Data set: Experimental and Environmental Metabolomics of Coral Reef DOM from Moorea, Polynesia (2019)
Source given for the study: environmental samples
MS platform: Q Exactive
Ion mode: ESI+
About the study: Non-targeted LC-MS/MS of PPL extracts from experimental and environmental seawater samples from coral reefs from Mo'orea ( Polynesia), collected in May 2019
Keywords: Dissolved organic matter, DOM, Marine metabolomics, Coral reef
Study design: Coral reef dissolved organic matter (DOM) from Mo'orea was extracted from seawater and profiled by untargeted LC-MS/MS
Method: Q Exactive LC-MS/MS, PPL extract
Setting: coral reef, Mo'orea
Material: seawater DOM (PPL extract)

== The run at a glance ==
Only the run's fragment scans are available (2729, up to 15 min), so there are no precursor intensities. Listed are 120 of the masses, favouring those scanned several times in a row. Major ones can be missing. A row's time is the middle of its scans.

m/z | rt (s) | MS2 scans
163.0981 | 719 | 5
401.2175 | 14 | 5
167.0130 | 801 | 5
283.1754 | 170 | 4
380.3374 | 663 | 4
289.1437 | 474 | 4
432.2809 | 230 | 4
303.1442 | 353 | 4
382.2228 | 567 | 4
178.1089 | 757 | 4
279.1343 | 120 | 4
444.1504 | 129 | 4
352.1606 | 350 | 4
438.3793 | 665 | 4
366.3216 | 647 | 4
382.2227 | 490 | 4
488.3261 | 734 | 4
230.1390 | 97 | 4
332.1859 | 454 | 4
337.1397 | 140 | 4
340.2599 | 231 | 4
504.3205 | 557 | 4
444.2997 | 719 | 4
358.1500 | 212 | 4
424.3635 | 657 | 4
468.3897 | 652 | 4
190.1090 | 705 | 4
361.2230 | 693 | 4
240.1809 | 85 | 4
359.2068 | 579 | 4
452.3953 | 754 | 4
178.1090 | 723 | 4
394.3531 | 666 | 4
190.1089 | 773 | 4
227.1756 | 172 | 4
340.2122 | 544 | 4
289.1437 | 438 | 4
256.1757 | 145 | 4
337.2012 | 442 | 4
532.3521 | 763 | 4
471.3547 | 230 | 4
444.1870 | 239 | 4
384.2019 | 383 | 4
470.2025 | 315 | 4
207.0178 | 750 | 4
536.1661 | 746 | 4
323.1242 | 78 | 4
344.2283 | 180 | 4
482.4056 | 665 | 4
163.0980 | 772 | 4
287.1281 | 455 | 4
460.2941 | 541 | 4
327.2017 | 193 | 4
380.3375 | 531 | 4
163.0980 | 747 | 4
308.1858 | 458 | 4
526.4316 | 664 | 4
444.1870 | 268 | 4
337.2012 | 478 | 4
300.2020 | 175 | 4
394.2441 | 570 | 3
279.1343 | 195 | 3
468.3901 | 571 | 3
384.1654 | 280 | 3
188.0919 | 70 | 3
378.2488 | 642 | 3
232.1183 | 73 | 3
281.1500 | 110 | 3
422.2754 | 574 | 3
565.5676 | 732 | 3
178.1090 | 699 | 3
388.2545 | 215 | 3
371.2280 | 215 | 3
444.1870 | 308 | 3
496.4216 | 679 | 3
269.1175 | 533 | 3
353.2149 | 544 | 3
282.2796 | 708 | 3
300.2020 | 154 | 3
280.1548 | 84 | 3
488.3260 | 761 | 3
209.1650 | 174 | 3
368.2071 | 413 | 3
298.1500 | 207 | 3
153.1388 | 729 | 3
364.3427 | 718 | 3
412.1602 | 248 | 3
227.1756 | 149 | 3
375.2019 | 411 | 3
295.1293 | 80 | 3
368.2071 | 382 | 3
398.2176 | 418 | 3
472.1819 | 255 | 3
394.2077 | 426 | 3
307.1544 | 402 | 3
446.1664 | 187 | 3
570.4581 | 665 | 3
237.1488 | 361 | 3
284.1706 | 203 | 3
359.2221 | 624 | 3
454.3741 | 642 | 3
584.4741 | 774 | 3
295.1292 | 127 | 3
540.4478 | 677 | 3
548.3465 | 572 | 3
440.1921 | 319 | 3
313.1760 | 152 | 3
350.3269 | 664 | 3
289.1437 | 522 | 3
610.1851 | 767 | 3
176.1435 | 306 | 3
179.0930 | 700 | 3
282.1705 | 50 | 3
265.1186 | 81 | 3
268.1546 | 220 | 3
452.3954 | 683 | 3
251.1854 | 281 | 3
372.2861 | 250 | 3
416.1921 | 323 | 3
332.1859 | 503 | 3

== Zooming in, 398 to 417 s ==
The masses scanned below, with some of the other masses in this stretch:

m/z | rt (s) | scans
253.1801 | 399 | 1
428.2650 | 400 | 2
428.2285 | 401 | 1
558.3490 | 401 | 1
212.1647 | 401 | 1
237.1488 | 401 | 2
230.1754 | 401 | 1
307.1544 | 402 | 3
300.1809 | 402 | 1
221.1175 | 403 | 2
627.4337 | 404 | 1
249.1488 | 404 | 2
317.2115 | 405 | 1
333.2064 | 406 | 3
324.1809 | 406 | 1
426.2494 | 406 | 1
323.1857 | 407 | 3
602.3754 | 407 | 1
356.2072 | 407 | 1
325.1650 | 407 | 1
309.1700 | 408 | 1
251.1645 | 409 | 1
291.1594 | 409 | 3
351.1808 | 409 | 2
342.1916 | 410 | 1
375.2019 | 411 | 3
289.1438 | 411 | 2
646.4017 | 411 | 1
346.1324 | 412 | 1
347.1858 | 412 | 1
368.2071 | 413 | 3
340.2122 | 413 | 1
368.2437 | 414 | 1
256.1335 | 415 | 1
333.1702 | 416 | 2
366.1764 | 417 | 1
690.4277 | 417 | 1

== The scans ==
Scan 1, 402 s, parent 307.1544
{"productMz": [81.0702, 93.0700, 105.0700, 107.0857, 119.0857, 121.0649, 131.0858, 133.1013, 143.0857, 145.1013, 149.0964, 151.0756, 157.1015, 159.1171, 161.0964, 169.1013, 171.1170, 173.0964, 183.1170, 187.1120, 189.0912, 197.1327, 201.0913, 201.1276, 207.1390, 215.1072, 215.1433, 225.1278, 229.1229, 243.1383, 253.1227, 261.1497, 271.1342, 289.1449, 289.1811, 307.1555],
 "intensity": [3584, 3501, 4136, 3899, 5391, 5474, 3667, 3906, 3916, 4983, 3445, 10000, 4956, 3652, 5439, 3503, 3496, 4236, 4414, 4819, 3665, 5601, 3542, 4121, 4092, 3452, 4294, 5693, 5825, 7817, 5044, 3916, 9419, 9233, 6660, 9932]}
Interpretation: Ion formula C17H23O5+; adduct and structure open.
Peaks:
- 81.0702 C6H9+
- 93.0700 C7H9+
- 105.0700 C8H9+
- 107.0857 C8H11+
- 119.0857 C9H11+
- 121.0649 C8H9O+
- 131.0858 C10H11+
- 133.1013 C10H13+
- 143.0857 C11H11+
- 145.1013 C11H13+
- 149.0964 C10H13O+
- 151.0756 C9H11O2+
- 157.1015 C12H13+
- 159.1171 C12H15+
- 161.0964 C11H13O+
- 169.1013 C13H13+
- 171.1170 C13H15+
- 173.0964 C12H13O+
- 183.1170 C14H15+
- 187.1120 C13H15O+
- 189.0912 C12H13O2+
- 197.1327 C15H17+
- 201.0913 C13H13O2+
- 201.1276 C14H17O+
- 207.1390 C13H19O2+
- 215.1072 C14H15O2+ (loss of C3H8O3)
- 215.1433 C15H19O+ (loss of C2H4O4)
- 225.1278 C16H17O+
- 229.1229 C15H17O2+ (loss of C2H6O3)
- 243.1383 C16H19O2+ (loss of CH2O2 + H2O)
- 253.1227 C17H17O2+ (loss of 3 H2O)
- 261.1497 C16H21O3+ (loss of CH2O2)
- 271.1342 C17H19O3+ (loss of 2 H2O)
- 307.1555 precursor

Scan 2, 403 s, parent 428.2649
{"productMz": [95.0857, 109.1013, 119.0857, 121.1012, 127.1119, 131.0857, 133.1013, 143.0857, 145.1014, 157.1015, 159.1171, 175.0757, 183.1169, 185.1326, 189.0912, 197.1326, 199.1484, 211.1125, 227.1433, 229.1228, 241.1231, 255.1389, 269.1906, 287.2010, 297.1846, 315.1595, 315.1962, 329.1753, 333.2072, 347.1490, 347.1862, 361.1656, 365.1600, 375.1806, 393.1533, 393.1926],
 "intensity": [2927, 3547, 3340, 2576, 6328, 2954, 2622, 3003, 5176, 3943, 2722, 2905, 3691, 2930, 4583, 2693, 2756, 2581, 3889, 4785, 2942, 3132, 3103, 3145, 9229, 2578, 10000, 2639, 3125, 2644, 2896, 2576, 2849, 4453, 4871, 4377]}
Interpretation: C22H38NO7+; most likely C22H34O7 as [M+NH4]+. No structure assigned.
Peaks:
- 95.0857 C7H11+
- 109.1013 C8H13+
- 119.0857 C9H11+
- 121.1012 C9H13+
- 127.1119 C8H15O+
- 131.0857 C10H11+
- 133.1013 C10H13+
- 143.0857 C11H11+
- 145.1014 C11H13+
- 157.1015 C12H13+
- 159.1171 C12H15+
- 175.0757 C11H11O2+
- 183.1169 C14H15+
- 185.1326 C14H17+
- 189.0912 C12H13O2+
- 197.1326 C15H17+
- 199.1484 C15H19+
- 211.1125 C15H15O+
- 227.1433 C16H19O+
- 229.1228 C15H17O2+
- 269.1906 C19H25O+
- 287.2010 C19H27O2+
- 297.1846 C20H25O2+
- 315.1595 C19H23O4+
- 315.1962 C20H27O3+
- 329.1753 C20H25O4+
- 333.2072 C20H29O4+
- 347.1862 C20H27O5+

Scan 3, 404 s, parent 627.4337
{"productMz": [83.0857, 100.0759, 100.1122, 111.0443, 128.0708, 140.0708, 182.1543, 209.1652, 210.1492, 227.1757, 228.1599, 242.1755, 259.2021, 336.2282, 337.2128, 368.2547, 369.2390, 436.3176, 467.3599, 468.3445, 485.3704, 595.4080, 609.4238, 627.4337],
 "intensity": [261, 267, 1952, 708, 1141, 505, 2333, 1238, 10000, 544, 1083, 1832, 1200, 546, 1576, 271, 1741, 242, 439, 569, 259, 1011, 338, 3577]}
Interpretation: C32H59N4O8+; most likely C32H58N4O8 as [M+H]+. No structure assigned. Class: Fatty Acyls.
Peaks:
- 100.1122 C6H14N+
- 111.0443 C6H7O2+
- 128.0708 C6H10NO2+
- 140.0708 C7H10NO2+
- 182.1543 C11H20NO+
- 209.1652 C12H21N2O+
- 210.1492 C12H20NO2+
- 227.1757 C12H23N2O2+
- 228.1599 C12H22NO3+
- 242.1755 C13H24NO3+
- 259.2021 C13H27N2O3+
- 336.2282 C18H30N3O3+
- 337.2128 C18H29N2O4+
- 369.2390 C19H33N2O5+
- 468.3445 C25H46N3O5+
- 595.4080 C31H55N4O7+ (loss of CH4O)
- 627.4337 precursor

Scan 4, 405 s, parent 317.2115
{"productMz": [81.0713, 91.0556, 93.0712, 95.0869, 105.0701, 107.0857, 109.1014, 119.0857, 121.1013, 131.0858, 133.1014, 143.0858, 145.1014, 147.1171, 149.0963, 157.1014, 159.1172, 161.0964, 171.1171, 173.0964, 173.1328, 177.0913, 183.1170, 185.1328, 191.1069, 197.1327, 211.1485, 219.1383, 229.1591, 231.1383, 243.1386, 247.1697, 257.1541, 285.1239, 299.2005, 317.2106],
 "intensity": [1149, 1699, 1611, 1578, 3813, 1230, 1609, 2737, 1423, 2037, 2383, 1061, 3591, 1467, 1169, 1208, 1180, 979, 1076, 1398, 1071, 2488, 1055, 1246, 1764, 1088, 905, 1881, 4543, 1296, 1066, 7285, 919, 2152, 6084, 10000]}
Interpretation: Ion formula C20H29O3+; adduct and structure open.
Peaks:
- 105.0701 C8H9+
- 107.0857 C8H11+
- 109.1014 C8H13+
- 119.0857 C9H11+
- 121.1013 C9H13+
- 131.0858 C10H11+
- 133.1014 C10H13+
- 143.0858 C11H11+
- 145.1014 C11H13+
- 147.1171 C11H15+
- 149.0963 C10H13O+
- 157.1014 C12H13+
- 159.1172 C12H15+
- 161.0964 C11H13O+
- 171.1171 C13H15+
- 173.0964 C12H13O+
- 173.1328 C13H17+
- 177.0913 C11H13O2+
- 183.1170 C14H15+
- 185.1328 C14H17+
- 191.1069 C12H15O2+
- 197.1327 C15H17+
- 211.1485 C16H19+
- 219.1383 C14H19O2+ (loss of C6H10O)
- 229.1591 C16H21O+ (loss of C4H8O2)
- 231.1383 C15H19O2+ (loss of C5H10O)
- 243.1386 C16H19O2+ (loss of C4H10O)
- 247.1697 C16H23O2+ (loss of C4H6O)
- 257.1541 C17H21O2+ (loss of C3H8O)
- 299.2005 C20H27O2+ (loss of H2O)
- 317.2106 precursor

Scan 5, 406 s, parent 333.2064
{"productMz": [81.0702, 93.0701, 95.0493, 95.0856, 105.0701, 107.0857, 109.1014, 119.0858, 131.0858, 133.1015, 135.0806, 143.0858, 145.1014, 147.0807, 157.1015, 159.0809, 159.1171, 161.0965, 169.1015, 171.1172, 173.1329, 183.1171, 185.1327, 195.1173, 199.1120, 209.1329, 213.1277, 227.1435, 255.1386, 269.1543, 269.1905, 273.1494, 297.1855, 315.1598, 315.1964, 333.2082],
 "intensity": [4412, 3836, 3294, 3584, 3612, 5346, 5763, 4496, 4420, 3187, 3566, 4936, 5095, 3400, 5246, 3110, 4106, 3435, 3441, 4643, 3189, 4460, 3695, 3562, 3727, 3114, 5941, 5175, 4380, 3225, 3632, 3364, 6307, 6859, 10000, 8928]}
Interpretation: Ion formula C20H29O4+; adduct and structure open.
Peaks:
- 81.0702 C6H9+
- 93.0701 C7H9+
- 95.0493 C6H7O+
- 95.0856 C7H11+
- 105.0701 C8H9+
- 107.0857 C8H11+
- 109.1014 C8H13+
- 119.0858 C9H11+
- 131.0858 C10H11+
- 133.1015 C10H13+
- 135.0806 C9H11O+
- 143.0858 C11H11+
- 145.1014 C11H13+
- 147.0807 C10H11O+
- 157.1015 C12H13+
- 159.0809 C11H11O+
- 159.1171 C12H15+
- 161.0965 C11H13O+
- 169.1015 C13H13+
- 171.1172 C13H15+
- 173.1329 C13H17+
- 183.1171 C14H15+
- 185.1327 C14H17+
- 199.1120 C14H15O+
- 213.1277 C15H17O+
- 227.1435 C16H19O+
- 255.1386 C17H19O2+
- 269.1543 C18H21O2+
- 269.1905 C19H25O+ (loss of CH2O2 + H2O)
- 273.1494 C17H21O3+ (loss of C3H8O)
- 297.1855 C20H25O2+ (loss of 2 H2O)
- 315.1964 C20H27O3+ (loss of H2O)
- 333.2082 precursor

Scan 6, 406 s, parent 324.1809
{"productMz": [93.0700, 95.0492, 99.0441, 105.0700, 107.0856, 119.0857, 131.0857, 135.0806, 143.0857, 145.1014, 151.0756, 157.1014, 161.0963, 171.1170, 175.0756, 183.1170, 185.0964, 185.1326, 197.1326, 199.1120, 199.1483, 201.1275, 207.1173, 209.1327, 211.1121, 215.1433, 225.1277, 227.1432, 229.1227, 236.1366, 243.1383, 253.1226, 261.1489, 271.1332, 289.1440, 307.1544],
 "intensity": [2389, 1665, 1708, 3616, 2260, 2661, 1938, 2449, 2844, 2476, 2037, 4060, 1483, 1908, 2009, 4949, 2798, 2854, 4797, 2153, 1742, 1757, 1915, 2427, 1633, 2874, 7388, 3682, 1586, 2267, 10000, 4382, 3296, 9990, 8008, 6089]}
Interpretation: C17H26NO5+; most likely C17H22O5 as [M+NH4]+. No structure assigned.
Structure candidates for C17H22O5 [M+NH4]+, most likely first:
- Tenulin, CC1CC2OC(=O)C3(C)C2C(OC3(C)O)C2(C)C(=O)C=CC12, p=0.13
- something else, p=0.87
Peaks:
- 93.0700 C7H9+
- 95.0492 C6H7O+
- 99.0441 C5H7O2+
- 105.0700 C8H9+
- 107.0856 C8H11+
- 119.0857 C9H11+
- 131.0857 C10H11+
- 135.0806 C9H11O+
- 143.0857 C11H11+
- 145.1014 C11H13+
- 151.0756 C9H11O2+
- 157.1014 C12H13+
- 161.0963 C11H13O+
- 171.1170 C13H15+
- 175.0756 C11H11O2+
- 183.1170 C14H15+
- 185.1326 C14H17+
- 197.1326 C15H17+
- 199.1120 C14H15O+
- 199.1483 C15H19+
- 201.1275 C14H17O+
- 207.1173 C16H15+
- 209.1327 C16H17+
- 211.1121 C15H15O+
- 215.1433 C15H19O+
- 225.1277 C16H17O+
- 227.1432 C16H19O+
- 229.1227 C15H17O2+
- 243.1383 C16H19O2+
- 253.1226 C17H17O2+
- 261.1489 C16H21O3+ (loss of CH5NO2)
- 271.1332 C17H19O3+ (loss of 2 H2O + NH3)
- 289.1440 C17H21O4+ (loss of H2O + NH3)
- 307.1544 C17H23O5+ (loss of NH3)

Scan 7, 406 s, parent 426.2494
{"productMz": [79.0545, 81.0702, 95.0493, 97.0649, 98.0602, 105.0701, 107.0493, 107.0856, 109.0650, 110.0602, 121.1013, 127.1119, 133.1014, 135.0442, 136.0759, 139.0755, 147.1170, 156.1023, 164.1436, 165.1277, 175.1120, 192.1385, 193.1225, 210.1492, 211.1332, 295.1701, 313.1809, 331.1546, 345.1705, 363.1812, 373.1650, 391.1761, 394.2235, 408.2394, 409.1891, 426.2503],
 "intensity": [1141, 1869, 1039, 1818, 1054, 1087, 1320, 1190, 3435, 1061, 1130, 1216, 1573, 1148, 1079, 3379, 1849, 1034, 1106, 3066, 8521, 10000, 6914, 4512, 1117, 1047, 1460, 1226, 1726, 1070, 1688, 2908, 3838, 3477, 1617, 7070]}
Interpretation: Ion formula C22H36NO7+; adduct and structure open.
Peaks:
- 79.0545 C6H7+
- 81.0702 C6H9+
- 95.0493 C6H7O+
- 97.0649 C6H9O+
- 98.0602 C5H8NO+
- 105.0701 C8H9+
- 107.0493 C7H7O+
- 107.0856 C8H11+
- 109.0650 C7H9O+
- 110.0602 C6H8NO+
- 121.1013 C9H13+
- 127.1119 C8H15O+
- 133.1014 C10H13+
- 135.0442 C8H7O2+
- 136.0759 C8H10NO+
- 139.0755 C8H11O2+
- 147.1170 C11H15+
- 156.1023 C8H14NO2+
- 164.1436 C11H18N+
- 165.1277 C11H17O+
- 175.1120 C12H15O+
- 192.1385 C12H18NO+
- 193.1225 C12H17O2+
- 210.1492 C12H20NO2+
- 211.1332 C12H19O3+
- 295.1701 C20H23O2+
- 313.1809 C20H25O3+
- 331.1546 C19H23O5+
- 345.1705 C20H25O5+
- 363.1812 C20H27O6+
- 394.2235 C21H32NO6+ (loss of CH4O)
- 408.2394 C22H34NO6+ (loss of H2O)
- 426.2503 precursor

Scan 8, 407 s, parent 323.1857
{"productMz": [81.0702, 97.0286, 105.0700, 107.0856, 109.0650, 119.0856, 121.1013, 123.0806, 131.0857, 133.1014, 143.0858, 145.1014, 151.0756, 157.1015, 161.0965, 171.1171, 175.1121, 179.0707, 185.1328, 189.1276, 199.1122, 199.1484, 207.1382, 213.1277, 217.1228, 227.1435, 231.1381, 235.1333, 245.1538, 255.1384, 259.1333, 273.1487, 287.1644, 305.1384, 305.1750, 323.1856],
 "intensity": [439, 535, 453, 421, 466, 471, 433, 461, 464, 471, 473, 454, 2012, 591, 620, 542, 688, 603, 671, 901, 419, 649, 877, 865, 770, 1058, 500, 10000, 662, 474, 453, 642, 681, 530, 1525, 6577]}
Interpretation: Ion formula C18H27O5+; adduct and structure open.
Peaks:
- 81.0702 C6H9+
- 97.0286 C5H5O2+
- 105.0700 C8H9+
- 107.0856 C8H11+
- 109.0650 C7H9O+
- 119.0856 C9H11+
- 121.1013 C9H13+
- 123.0806 C8H11O+
- 131.0857 C10H11+
- 133.1014 C10H13+
- 143.0858 C11H11+
- 145.1014 C11H13+
- 151.0756 C9H11O2+
- 157.1015 C12H13+
- 161.0965 C11H13O+
- 171.1171 C13H15+
- 175.1121 C12H15O+
- 179.0707 C10H11O3+
- 185.1328 C14H17+
- 189.1276 C13H17O+
- 199.1484 C15H19+
- 207.1382 C13H19O2+
- 213.1277 C15H17O+
- 217.1228 C14H17O2+
- 227.1435 C16H19O+
- 231.1381 C15H19O2+ (loss of C3H8O3)
- 235.1333 C14H19O3+ (loss of C4H8O2)
- 245.1538 C16H21O2+ (loss of C2H6O3)
- 255.1384 C17H19O2+
- 259.1333 C16H19O3+
- 273.1487 C17H21O3+
- 287.1644 C18H23O3+ (loss of 2 H2O)
- 305.1750 C18H25O4+ (loss of H2O)
- 323.1856 precursor

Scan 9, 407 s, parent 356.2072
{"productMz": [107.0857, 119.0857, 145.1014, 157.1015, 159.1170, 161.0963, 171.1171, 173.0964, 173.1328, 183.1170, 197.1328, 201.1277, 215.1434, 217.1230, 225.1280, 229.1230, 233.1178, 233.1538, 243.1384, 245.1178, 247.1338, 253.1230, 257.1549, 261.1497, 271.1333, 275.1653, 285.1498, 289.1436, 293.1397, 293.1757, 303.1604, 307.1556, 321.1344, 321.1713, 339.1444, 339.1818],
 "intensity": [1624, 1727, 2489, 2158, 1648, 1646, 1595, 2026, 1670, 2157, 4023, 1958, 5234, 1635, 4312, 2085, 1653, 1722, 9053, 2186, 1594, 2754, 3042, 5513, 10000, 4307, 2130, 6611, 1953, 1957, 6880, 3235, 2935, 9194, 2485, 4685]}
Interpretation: C18H30NO6+; most likely C18H26O6 as [M+NH4]+. No structure assigned.
Peaks:
- 107.0857 C8H11+
- 119.0857 C9H11+
- 145.1014 C11H13+
- 157.1015 C12H13+
- 159.1170 C12H15+
- 161.0963 C11H13O+
- 171.1171 C13H15+
- 173.0964 C12H13O+
- 173.1328 C13H17+
- 183.1170 C14H15+
- 197.1328 C15H17+
- 215.1434 C15H19O+
- 225.1280 C16H17O+
- 229.1230 C15H17O2+
- 233.1538 C15H21O2+
- 243.1384 C16H19O2+
- 245.1178 C15H17O3+
- 247.1338 C15H19O3+
- 253.1230 C17H17O2+
- 257.1549 C17H21O2+
- 261.1497 C16H21O3+
- 271.1333 C17H19O3+
- 275.1653 C17H23O3+
- 285.1498 C18H21O3+
- 289.1436 C17H21O4+
- 293.1397 C16H21O5+
- 293.1757 C17H25O4+ (loss of CH5NO2)
- 303.1604 C18H23O4+ (loss of 2 H2O + NH3)
- 321.1713 C18H25O5+ (loss of H2O + NH3)
- 339.1818 C18H27O6+ (loss of NH3)

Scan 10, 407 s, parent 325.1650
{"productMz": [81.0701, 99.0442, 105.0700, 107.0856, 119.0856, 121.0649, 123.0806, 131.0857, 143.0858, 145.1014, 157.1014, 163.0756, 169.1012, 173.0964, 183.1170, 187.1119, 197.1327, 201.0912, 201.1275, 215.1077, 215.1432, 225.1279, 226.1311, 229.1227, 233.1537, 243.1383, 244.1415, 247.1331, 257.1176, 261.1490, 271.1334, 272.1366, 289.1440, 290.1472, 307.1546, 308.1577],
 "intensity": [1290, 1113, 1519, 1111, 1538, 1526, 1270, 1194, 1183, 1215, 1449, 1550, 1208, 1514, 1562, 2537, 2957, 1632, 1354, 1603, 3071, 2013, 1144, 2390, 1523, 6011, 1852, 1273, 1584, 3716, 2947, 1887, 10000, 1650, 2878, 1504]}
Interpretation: Ion formula C17H25O6+; adduct and structure open.
Peaks:
- 81.0701 C6H9+
- 99.0442 C5H7O2+
- 105.0700 C8H9+
- 107.0856 C8H11+
- 119.0856 C9H11+
- 121.0649 C8H9O+
- 123.0806 C8H11O+
- 131.0857 C10H11+
- 143.0858 C11H11+
- 145.1014 C11H13+
- 157.1014 C12H13+
- 163.0756 C10H11O2+
- 169.1012 C13H13+
- 173.0964 C12H13O+
- 183.1170 C14H15+
- 187.1119 C13H15O+
- 197.1327 C15H17+
- 201.1275 C14H17O+
- 215.1077 C14H15O2+
- 215.1432 C15H19O+
- 225.1279 C16H17O+
- 229.1227 C15H17O2+
- 233.1537 C15H21O2+ (loss of C2H4O4)
- 243.1383 C16H19O2+
- 247.1331 C15H19O3+ (loss of C2H6O3)
- 257.1176 C16H17O3+
- 261.1490 C16H21O3+ (loss of CH2O2 + H2O)
- 271.1334 C17H19O3+ (loss of 3 H2O)
- 289.1440 C17H21O4+ (loss of 2 H2O)
- 307.1546 C17H23O5+ (loss of H2O)

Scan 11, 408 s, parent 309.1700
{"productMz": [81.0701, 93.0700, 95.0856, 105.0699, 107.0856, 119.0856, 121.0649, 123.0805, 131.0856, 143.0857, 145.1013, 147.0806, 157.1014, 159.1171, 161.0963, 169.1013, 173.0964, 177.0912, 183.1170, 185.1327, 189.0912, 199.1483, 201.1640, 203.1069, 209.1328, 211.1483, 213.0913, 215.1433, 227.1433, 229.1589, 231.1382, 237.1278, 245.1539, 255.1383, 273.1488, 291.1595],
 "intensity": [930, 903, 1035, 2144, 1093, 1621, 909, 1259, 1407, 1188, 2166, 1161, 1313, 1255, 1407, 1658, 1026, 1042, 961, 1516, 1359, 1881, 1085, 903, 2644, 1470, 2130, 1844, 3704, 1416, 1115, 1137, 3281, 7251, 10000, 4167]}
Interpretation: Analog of artemisinin (CC1CCC2C(C)C(=O)OC3OC4(C)CCC1C32OO4); mass difference +26.0157, +C2H2. Formula C17H24O5, [M+H]+. The formula is firmer than the structure.
Peaks:
- 105.0699 C8H9+
- 119.0856 C9H11+
- 121.0649 C8H9O+
- 123.0805 C8H11O+
- 131.0856 C10H11+
- 143.0857 C11H11+
- 145.1013 C11H13+
- 147.0806 C10H11O+
- 157.1014 C12H13+
- 159.1171 C12H15+
- 161.0963 C11H13O+
- 169.1013 C13H13+
- 173.0964 C12H13O+
- 177.0912 C11H13O2+
- 183.1170 C14H15+
- 185.1327 C14H17+
- 189.0912 C12H13O2+
- 199.1483 C15H19+
- 203.1069 C13H15O2+
- 209.1328 C16H17+
- 227.1433 C16H19O+
- 229.1589 C16H21O+ (loss of CH4O4)
- 231.1382 C15H19O2+ (loss of C2H6O3)
- 237.1278 C17H17O+
- 245.1539 C16H21O2+ (loss of CH2O2 + H2O)
- 255.1383 C17H19O2+ (loss of 3 H2O)
- 273.1488 C17H21O3+ (loss of 2 H2O)
- 291.1595 C17H23O4+ (loss of H2O)

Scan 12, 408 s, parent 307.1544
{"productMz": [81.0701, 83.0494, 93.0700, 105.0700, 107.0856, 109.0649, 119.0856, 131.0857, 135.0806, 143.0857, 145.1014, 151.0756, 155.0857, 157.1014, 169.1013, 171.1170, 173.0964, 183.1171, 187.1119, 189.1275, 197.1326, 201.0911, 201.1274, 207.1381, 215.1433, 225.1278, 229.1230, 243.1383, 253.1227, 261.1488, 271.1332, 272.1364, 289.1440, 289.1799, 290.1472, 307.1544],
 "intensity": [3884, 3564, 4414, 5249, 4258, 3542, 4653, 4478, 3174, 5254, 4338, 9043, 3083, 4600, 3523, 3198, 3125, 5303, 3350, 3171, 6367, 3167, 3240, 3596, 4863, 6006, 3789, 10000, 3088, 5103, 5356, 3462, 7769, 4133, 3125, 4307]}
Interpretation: Comes out with scan 6, and the two masses fit one molecule, C17H22O5, as [M+NH4]+ there and [M+H]+ here. The ion is then C17H23O5+.
Peaks:
- 81.0701 C6H9+
- 83.0494 C5H7O+
- 93.0700 C7H9+
- 105.0700 C8H9+
- 107.0856 C8H11+
- 109.0649 C7H9O+
- 119.0856 C9H11+
- 131.0857 C10H11+
- 135.0806 C9H11O+
- 143.0857 C11H11+
- 145.1014 C11H13+
- 151.0756 C9H11O2+
- 155.0857 C12H11+
- 157.1014 C12H13+
- 169.1013 C13H13+
- 171.1170 C13H15+
- 173.0964 C12H13O+
- 183.1171 C14H15+
- 187.1119 C13H15O+
- 189.1275 C13H17O+
- 197.1326 C15H17+
- 201.0911 C13H13O2+
- 201.1274 C14H17O+
- 207.1381 C13H19O2+
- 215.1433 C15H19O+ (loss of C2H4O4)
- 225.1278 C16H17O+
- 229.1230 C15H17O2+ (loss of C2H6O3)
- 243.1383 C16H19O2+ (loss of CH2O2 + H2O)
- 253.1227 C17H17O2+ (loss of 3 H2O)
- 261.1488 C16H21O3+ (loss of CH2O2)
- 271.1332 C17H19O3+ (loss of 2 H2O)
- 289.1440 C17H21O4+ (loss of H2O)
- 307.1544 precursor

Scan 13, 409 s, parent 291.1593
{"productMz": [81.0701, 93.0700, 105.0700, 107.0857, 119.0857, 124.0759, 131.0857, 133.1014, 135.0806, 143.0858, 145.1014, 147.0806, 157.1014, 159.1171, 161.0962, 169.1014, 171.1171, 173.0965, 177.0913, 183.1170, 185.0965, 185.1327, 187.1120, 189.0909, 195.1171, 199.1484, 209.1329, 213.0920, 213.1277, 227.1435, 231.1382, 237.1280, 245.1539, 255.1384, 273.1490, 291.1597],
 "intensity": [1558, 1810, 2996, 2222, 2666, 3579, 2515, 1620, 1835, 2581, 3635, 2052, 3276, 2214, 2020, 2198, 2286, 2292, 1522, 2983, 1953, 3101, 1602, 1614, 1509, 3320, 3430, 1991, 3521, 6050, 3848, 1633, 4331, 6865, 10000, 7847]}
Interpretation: Ion formula C17H23O4+; adduct and structure open.
Peaks:
- 81.0701 C6H9+
- 93.0700 C7H9+
- 105.0700 C8H9+
- 107.0857 C8H11+
- 119.0857 C9H11+
- 131.0857 C10H11+
- 133.1014 C10H13+
- 135.0806 C9H11O+
- 143.0858 C11H11+
- 145.1014 C11H13+
- 147.0806 C10H11O+
- 157.1014 C12H13+
- 159.1171 C12H15+
- 161.0962 C11H13O+
- 169.1014 C13H13+
- 171.1171 C13H15+
- 173.0965 C12H13O+
- 177.0913 C11H13O2+
- 183.1170 C14H15+
- 185.0965 C13H13O+
- 185.1327 C14H17+
- 187.1120 C13H15O+
- 189.0909 C12H13O2+
- 195.1171 C15H15+
- 199.1484 C15H19+ (loss of C2H4O4)
- 209.1329 C16H17+
- 213.0920 C14H13O2+
- 213.1277 C15H17O+ (loss of C2H6O3)
- 227.1435 C16H19O+ (loss of CH2O2 + H2O)
- 231.1382 C15H19O2+ (loss of C2H4O2)
- 237.1280 C17H17O+ (loss of 3 H2O)
- 245.1539 C16H21O2+ (loss of CH2O2)
- 255.1384 C17H19O2+ (loss of 2 H2O)
- 273.1490 C17H21O3+ (loss of H2O)
- 291.1597 precursor

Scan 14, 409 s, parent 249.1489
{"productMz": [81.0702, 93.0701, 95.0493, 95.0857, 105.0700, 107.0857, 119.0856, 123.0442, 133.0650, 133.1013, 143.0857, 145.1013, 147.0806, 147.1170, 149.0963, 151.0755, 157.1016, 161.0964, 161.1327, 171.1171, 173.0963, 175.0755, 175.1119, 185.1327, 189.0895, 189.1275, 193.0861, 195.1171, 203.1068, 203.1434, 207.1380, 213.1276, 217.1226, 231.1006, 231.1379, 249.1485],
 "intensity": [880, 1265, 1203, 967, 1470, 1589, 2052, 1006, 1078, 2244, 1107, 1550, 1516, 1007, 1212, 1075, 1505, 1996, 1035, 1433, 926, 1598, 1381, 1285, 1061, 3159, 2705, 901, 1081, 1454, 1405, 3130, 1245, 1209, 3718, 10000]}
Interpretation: C15H21O3+; most likely C15H20O3 as [M+H]+. No structure assigned.
Peaks:
- 81.0702 C6H9+
- 93.0701 C7H9+
- 95.0493 C6H7O+
- 95.0857 C7H11+
- 105.0700 C8H9+
- 107.0857 C8H11+
- 119.0856 C9H11+
- 123.0442 C7H7O2+
- 133.0650 C9H9O+
- 133.1013 C10H13+
- 143.0857 C11H11+
- 145.1013 C11H13+
- 147.0806 C10H11O+
- 147.1170 C11H15+
- 149.0963 C10H13O+
- 151.0755 C9H11O2+ (loss of C6H10O)
- 157.1016 C12H13+ (loss of C3H8O3)
- 161.0964 C11H13O+ (loss of C4H8O2)
- 161.1327 C12H17+ (loss of C3H4O3)
- 171.1171 C13H15+ (loss of C2H6O3)
- 173.0963 C12H13O+ (loss of C3H8O2)
- 175.0755 C11H11O2+ (loss of C4H10O)
- 175.1119 C12H15O+ (loss of C3H6O2)
- 185.1327 C14H17+ (loss of CH2O2 + H2O)
- 189.1275 C13H17O+ (loss of C2H4O2)
- 193.0861 C11H13O3+ (loss of C4H8)
- 195.1171 C15H15+ (loss of 3 H2O)
- 203.1068 C13H15O2+ (loss of C2H6O)
- 203.1434 C14H19O+ (loss of CH2O2)
- 207.1380 C13H19O2+ (loss of C2H2O)
- 213.1276 C15H17O+ (loss of 2 H2O)
- 217.1226 C14H17O2+ (loss of CH4O)
- 231.1379 C15H19O2+ (loss of H2O)
- 249.1485 precursor

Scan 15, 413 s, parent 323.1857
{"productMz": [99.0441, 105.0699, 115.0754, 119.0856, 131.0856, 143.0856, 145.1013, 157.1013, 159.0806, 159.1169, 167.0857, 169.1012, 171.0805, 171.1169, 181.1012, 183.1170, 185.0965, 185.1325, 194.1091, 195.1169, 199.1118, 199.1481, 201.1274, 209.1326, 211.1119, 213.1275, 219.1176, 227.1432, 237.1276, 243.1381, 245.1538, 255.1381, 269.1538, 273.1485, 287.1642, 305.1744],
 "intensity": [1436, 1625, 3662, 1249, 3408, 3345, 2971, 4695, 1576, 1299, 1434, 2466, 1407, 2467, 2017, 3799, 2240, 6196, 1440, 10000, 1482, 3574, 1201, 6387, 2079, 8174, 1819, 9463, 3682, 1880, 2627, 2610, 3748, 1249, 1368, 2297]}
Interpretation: Ion formula C18H27O5+; adduct and structure open.
Peaks:
- 99.0441 C5H7O2+
- 105.0699 C8H9+
- 115.0754 C6H11O2+
- 119.0856 C9H11+
- 131.0856 C10H11+
- 143.0856 C11H11+
- 145.1013 C11H13+
- 157.1013 C12H13+
- 159.0806 C11H11O+
- 159.1169 C12H15+
- 167.0857 C13H11+
- 169.1012 C13H13+
- 171.0805 C12H11O+
- 171.1169 C13H15+
- 185.1325 C14H17+
- 194.1091 C15H14+•
- 195.1169 C15H15+
- 199.1481 C15H19+
- 201.1274 C14H17O+
- 209.1326 C16H17+
- 211.1119 C15H15O+
- 213.1275 C15H17O+
- 219.1176 C17H15+
- 227.1432 C16H19O+
- 237.1276 C17H17O+
- 243.1381 C16H19O2+
- 245.1538 C16H21O2+ (loss of C2H6O3)
- 255.1381 C17H19O2+
- 269.1538 C18H21O2+ (loss of 3 H2O)
- 273.1485 C17H21O3+
- 287.1642 C18H23O3+ (loss of 2 H2O)
- 305.1744 C18H25O4+ (loss of H2O)

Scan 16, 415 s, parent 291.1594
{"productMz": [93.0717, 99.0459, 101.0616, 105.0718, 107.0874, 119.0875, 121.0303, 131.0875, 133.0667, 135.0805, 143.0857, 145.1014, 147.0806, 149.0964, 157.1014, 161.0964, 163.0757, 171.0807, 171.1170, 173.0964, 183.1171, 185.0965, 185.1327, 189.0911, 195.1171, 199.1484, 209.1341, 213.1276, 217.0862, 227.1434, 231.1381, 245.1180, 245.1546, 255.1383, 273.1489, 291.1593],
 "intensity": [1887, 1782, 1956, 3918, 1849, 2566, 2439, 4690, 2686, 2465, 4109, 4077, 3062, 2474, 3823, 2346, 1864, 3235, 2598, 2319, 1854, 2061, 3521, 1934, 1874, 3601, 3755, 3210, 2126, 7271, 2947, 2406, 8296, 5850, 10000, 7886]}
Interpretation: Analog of Damsin (C=C1C(=O)OC2C1CCC(C)C1CCC(=O)C12C); mass difference +42.0106, +C2H2O. Ion C17H23O4+, neutral C17H22O4. The scaffold is a hypothesis.
Peaks:
- 135.0805 C9H11O+
- 143.0857 C11H11+
- 145.1014 C11H13+
- 147.0806 C10H11O+
- 149.0964 C10H13O+
- 157.1014 C12H13+
- 161.0964 C11H13O+
- 163.0757 C10H11O2+
- 171.0807 C12H11O+
- 171.1170 C13H15+
- 173.0964 C12H13O+
- 185.0965 C13H13O+
- 185.1327 C14H17+
- 189.0911 C12H13O2+
- 195.1171 C15H15+
- 213.1276 C15H17O+ (loss of C2H6O3)
- 217.0862 C13H13O3+ (loss of C4H10O)
- 227.1434 C16H19O+ (loss of CH2O2 + H2O)
- 231.1381 C15H19O2+ (loss of C2H4O2)
- 245.1546 C16H21O2+ (loss of CH2O2)
- 255.1383 C17H19O2+ (loss of 2 H2O)
- 273.1489 C17H21O3+ (loss of H2O)
- 291.1593 precursor

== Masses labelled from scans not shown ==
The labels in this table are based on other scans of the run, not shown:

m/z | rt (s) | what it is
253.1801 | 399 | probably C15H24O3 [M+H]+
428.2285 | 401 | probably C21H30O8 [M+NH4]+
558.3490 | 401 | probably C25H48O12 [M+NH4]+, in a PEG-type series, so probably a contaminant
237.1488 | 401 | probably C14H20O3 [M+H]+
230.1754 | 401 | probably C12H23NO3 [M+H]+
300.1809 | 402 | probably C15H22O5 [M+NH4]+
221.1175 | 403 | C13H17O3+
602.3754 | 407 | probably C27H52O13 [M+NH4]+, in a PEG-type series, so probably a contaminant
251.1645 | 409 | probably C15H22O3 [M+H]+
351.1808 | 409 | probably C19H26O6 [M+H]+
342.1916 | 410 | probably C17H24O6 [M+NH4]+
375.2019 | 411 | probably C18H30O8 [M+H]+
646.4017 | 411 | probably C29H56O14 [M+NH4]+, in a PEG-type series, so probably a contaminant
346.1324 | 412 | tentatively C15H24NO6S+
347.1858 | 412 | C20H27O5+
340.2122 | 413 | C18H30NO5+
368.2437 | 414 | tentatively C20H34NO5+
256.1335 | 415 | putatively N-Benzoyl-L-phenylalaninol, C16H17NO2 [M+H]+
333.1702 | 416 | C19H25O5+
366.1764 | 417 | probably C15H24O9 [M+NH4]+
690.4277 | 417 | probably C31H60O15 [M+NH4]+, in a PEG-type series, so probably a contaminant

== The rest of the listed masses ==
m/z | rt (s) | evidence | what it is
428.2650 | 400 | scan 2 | probably C22H34O7 [M+NH4]+
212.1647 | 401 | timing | probably [M+H-H2O]+ of the molecule that gives 230.1754 (C12H23NO3)
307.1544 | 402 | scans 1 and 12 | C17H23O5+
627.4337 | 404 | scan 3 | probably C32H58N4O8 [M+H]+
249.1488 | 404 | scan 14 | probably C15H20O3 [M+H]+
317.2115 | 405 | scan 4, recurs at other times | C20H29O3+ (perhaps background, or a peak's tail)
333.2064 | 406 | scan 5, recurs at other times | C20H29O4+ (perhaps background, or a peak's tail)
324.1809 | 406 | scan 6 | probably C17H22O5 [M+NH4]+
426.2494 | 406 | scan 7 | C22H36NO7+
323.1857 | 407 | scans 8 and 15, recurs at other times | C18H27O5+ (perhaps background, or a peak's tail)
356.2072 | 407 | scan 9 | probably C18H26O6 [M+NH4]+
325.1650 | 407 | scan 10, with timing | probably [M+H]+ of the molecule that gives 342.1916 (C17H24O6)
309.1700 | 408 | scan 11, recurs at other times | probably C17H24O5 [M+H]+ (perhaps background, or a peak's tail)
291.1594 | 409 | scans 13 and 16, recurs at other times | C17H23O4+ (perhaps background, or a peak's tail)
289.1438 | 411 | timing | probably [M+H-2H2O]+ of the molecule that gives 342.1916 (C17H24O6)
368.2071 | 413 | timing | probably [M+NH4]+ of the molecule that gives 351.1808 (C19H26O6)

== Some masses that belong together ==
- At 401 s, 2 masses probably come from one molecule, C12H23NO3: 230.1754 [M+H]+ and 212.1647 [M+H-H2O]+.
- At 409 s, 2 masses probably come from one molecule, C19H26O6: 351.1808 [M+H]+ and 368.2071 [M+NH4]+.
- At 410 s, 3 masses probably come from one molecule, C17H24O6: 342.1916 [M+NH4]+, 325.1650 [M+H]+ and 289.1438 [M+H-2H2O]+.